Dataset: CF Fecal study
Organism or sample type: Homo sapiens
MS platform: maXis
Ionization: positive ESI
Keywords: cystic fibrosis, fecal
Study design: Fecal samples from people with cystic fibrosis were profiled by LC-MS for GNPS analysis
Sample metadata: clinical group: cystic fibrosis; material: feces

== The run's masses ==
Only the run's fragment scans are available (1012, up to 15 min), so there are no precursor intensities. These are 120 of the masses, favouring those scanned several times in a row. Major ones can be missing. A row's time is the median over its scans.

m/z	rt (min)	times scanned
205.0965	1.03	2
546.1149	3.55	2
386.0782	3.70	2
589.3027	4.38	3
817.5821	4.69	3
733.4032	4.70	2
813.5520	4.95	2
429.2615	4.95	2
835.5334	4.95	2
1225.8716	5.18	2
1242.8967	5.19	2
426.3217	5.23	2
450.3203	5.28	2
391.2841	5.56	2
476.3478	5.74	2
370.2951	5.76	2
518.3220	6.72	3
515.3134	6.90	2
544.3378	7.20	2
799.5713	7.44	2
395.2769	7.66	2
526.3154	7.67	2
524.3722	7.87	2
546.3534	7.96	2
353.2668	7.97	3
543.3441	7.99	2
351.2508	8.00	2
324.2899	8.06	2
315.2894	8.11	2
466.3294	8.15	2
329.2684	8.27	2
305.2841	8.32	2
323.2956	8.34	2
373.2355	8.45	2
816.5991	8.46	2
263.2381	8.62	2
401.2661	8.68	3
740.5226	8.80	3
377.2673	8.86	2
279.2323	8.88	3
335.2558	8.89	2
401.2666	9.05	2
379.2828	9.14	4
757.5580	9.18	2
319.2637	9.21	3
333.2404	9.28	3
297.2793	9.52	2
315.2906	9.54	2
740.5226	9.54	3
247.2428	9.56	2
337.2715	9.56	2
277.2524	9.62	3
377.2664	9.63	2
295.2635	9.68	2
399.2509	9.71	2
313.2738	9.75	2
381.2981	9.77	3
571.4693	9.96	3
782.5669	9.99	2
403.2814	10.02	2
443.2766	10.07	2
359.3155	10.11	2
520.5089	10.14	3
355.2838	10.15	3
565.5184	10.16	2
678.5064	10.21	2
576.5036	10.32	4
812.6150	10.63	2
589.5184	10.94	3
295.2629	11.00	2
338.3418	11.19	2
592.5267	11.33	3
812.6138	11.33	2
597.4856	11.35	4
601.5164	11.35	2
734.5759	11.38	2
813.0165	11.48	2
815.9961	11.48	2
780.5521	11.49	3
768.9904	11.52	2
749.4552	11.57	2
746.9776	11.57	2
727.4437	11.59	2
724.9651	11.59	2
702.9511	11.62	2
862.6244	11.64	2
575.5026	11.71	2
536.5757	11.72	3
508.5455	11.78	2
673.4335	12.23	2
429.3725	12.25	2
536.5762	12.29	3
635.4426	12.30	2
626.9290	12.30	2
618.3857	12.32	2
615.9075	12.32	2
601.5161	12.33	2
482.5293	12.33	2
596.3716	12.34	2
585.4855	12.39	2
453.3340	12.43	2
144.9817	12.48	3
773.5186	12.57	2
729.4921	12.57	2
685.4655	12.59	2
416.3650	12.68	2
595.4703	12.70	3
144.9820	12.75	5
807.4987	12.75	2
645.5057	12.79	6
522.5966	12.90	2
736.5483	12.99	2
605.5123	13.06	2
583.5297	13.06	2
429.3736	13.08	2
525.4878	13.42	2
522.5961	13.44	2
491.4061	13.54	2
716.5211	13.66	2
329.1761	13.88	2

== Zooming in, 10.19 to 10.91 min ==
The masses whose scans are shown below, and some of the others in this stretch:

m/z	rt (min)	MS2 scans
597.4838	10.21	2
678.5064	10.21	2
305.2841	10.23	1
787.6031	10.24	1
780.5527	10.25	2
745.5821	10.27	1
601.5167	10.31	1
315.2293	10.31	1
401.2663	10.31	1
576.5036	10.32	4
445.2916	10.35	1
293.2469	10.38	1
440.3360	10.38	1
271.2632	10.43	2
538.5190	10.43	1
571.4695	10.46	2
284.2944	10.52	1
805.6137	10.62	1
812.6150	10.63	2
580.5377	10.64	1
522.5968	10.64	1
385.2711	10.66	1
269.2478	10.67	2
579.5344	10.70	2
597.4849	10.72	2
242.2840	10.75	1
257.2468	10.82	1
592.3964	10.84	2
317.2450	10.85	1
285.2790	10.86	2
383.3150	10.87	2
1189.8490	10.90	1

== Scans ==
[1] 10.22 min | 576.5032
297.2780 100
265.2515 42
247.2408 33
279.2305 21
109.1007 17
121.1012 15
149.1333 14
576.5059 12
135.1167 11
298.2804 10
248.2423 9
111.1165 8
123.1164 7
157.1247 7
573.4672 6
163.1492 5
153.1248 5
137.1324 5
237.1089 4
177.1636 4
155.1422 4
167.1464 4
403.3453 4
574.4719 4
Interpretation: Small ions: 135.1167 C10H15+, 123.1164 C9H15+, 121.1012 C9H13+, 111.1165 C8H15+, 109.1007 C8H13+.

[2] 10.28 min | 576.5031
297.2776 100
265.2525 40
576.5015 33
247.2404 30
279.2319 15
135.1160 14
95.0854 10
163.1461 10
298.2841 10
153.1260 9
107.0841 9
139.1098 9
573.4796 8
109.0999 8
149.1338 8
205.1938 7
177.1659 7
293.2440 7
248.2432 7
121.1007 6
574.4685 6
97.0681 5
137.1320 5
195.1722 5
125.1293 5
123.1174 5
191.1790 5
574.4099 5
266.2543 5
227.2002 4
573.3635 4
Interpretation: Small ions: 137.1320 C10H17+, 135.1160 C10H15+, 123.1174 C9H15+, 121.1007 C9H13+, 95.0854 C7H11+.

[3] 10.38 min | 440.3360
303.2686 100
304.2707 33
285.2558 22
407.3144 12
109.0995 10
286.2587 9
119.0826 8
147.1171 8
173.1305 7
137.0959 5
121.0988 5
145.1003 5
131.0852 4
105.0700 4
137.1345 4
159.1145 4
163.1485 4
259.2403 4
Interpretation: Tentative composition C25H46NO5+. Likely class: Prenol lipids.
Peaks: m/z 105.0700 C8H9+ | m/z 131.0852 C10H11+ | m/z 137.0959 C9H13O+ | m/z 145.1003 C11H13+ | m/z 147.1171 C11H15+ | m/z 163.1485 C12H19+ | m/z 259.2403 C19H31+ | m/z 303.2686 C21H35O+

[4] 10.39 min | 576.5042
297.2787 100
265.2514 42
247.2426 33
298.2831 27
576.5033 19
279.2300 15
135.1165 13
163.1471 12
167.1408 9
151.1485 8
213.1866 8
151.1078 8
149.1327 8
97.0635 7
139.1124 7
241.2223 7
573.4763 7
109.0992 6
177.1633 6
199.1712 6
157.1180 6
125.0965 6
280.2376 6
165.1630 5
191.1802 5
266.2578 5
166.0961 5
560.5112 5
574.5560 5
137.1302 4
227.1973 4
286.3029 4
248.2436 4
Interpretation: Small ions: 165.1630 C12H21+, 163.1471 C12H19+, 151.1485 C11H19+, 149.1327 C11H17+, 139.1124 C9H15O+, 135.1165 C10H15+, 125.0965 C8H13O+.

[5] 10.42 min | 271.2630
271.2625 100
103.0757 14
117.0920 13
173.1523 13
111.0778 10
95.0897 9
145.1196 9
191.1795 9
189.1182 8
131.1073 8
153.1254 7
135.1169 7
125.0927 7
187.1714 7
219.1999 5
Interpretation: Tentatively Methyl hexadecanoate, CCCCCCCCCCCCCCCC(=O)OC or a related isomer (C17H34O2, [M+H]+).

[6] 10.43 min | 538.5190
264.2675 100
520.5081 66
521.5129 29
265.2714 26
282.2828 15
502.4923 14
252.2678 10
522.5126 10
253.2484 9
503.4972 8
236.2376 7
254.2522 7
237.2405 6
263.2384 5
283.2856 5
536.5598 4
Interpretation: Tentative composition C34H68NO3+. This spectrum alone may not be enough to confirm it.
Peaks: m/z 236.2376 C16H30N+ | m/z 252.2678 C17H34N+ | m/z 264.2675 C18H34N+ | m/z 520.5081 C34H66NO2+ loss of H2O

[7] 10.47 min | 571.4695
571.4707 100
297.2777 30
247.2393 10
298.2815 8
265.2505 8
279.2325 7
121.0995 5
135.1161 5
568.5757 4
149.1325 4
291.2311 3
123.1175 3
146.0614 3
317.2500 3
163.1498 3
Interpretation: Small ions: 149.1325 C11H17+, 135.1161 C10H15+.

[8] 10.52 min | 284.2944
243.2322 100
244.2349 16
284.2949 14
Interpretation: The ion is C18H38NO+. Some main peaks are unassigned, so the spectrum may be mixed.

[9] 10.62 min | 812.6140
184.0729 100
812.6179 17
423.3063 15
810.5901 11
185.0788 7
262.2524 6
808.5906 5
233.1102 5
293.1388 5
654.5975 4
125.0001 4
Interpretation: Level 3: PC 38:3 | C46H86NO8P | [M+H]+. Sum composition; the individual chains are not resolved.
Peaks: m/z 125.0001 C2H6O4P+ | m/z 184.0729 C5H15NO4P+ | m/z 262.2524 C18H32N+ | m/z 293.1388 C16H21O5+ | m/z 812.6179 precursor

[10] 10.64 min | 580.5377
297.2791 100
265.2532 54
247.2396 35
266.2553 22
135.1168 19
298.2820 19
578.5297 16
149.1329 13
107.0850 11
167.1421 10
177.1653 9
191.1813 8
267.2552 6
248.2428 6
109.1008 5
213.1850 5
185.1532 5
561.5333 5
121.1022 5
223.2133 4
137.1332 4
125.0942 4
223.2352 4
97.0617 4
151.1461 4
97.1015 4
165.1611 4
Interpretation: Small ions: 149.1329 C11H17+, 135.1168 C10H15+, 109.1008 C8H13+, 107.0850 C8H11+.

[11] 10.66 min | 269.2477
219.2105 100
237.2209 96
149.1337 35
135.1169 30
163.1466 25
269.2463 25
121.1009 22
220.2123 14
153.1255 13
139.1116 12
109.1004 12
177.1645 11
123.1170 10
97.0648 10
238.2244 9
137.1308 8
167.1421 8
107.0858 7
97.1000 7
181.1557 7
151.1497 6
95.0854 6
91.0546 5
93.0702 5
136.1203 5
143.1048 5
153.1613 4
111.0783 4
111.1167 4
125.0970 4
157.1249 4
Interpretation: The ion is C17H33O2+. Likely class: Fatty Acyls.
Peaks: m/z 91.0546 C7H7+ | m/z 93.0702 C7H9+ | m/z 95.0854 C7H11+ | m/z 97.0648 C6H9O+ | m/z 97.1000 C7H13+ | m/z 107.0858 C8H11+ | m/z 109.1004 C8H13+ | m/z 111.1167 C8H15+ | m/z 121.1009 C9H13+ | m/z 123.1170 C9H15+ | m/z 135.1169 C10H15+ | m/z 139.1116 C9H15O+ | m/z 167.1421 C11H19O+ | m/z 219.2105 C16H27+ | m/z 237.2209 C16H29O+ loss of CH4O | m/z 269.2463 precursor

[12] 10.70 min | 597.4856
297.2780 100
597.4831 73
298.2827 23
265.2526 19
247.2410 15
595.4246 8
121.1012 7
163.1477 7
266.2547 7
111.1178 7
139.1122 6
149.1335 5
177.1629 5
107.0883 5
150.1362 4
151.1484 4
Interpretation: Small ions: 163.1477 C12H19+, 139.1122 C9H15O+, 121.1012 C9H13+.

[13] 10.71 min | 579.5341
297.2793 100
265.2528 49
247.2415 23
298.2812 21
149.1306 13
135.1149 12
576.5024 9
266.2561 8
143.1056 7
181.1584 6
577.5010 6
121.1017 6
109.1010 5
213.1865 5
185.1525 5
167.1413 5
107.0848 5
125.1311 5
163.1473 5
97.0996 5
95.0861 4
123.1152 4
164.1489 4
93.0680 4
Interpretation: Tentative composition C37H71O4+.
Peaks: m/z 95.0861 C7H11+ | m/z 107.0848 C8H11+ | m/z 109.1010 C8H13+ | m/z 121.1017 C9H13+ | m/z 143.1056 C8H15O2+ | m/z 163.1473 C12H19+ | m/z 181.1584 C12H21O+ | m/z 185.1525 C11H21O2+ | m/z 247.2415 C18H31+ | m/z 265.2528 C18H33O+ | m/z 297.2793 C19H37O2+

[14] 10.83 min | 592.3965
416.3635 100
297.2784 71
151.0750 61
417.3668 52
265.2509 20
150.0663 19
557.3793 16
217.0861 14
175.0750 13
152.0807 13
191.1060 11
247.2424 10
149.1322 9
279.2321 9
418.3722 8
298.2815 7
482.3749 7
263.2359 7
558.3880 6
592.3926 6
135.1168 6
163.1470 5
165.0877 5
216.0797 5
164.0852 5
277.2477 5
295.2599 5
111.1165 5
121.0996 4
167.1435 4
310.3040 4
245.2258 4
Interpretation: Neutral losses: C6H8O6 to 416.3635. Small ions: 163.1470 C12H19+, 149.1322 C11H17+, 135.1168 C10H15+. Candidate ion formulas, none certain: C32H54N3O7+, score 0.36.

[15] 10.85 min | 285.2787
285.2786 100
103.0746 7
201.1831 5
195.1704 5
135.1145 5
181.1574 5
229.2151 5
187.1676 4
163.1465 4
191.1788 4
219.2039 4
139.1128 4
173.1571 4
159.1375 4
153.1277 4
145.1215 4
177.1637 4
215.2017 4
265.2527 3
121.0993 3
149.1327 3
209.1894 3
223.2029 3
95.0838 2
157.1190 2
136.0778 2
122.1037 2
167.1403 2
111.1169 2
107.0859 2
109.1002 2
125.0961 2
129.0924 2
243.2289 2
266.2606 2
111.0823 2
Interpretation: The ion is C18H37O2+.

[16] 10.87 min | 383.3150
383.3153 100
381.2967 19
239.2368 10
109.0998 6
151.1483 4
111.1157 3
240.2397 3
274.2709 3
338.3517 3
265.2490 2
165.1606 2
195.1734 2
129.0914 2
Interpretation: Tentative composition C23H43O4+. This scan alone may not settle the call.

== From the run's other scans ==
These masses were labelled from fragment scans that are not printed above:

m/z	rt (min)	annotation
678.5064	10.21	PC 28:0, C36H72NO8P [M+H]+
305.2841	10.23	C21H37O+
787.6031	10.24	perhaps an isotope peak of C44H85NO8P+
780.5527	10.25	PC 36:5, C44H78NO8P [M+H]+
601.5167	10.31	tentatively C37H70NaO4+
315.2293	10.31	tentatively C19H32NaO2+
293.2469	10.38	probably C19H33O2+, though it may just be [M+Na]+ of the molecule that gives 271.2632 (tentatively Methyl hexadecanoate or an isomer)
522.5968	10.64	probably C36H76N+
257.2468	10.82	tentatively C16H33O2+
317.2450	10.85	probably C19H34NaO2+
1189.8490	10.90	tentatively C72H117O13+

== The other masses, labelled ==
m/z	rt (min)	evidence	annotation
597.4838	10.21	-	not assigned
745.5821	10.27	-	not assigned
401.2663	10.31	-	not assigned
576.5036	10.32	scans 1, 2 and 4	not assigned
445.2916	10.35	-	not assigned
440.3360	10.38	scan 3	tentatively C25H46NO5+
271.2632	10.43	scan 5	tentatively Methyl hexadecanoate or an isomer, C17H34O2 [M+H]+
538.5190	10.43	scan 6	tentatively C34H68NO3+
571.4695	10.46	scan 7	not assigned
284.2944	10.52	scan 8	probably C18H38NO+ (the spectrum may be mixed)
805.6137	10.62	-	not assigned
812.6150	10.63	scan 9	PC 38:3, C46H86NO8P [M+H]+
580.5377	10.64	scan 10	not assigned
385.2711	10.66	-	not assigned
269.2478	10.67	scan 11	C17H33O2+
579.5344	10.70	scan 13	tentatively C37H71O4+
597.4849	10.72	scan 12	not assigned
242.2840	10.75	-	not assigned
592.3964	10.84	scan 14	not assigned
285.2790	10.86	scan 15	probably C18H37O2+
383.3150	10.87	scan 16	tentatively C23H43O4+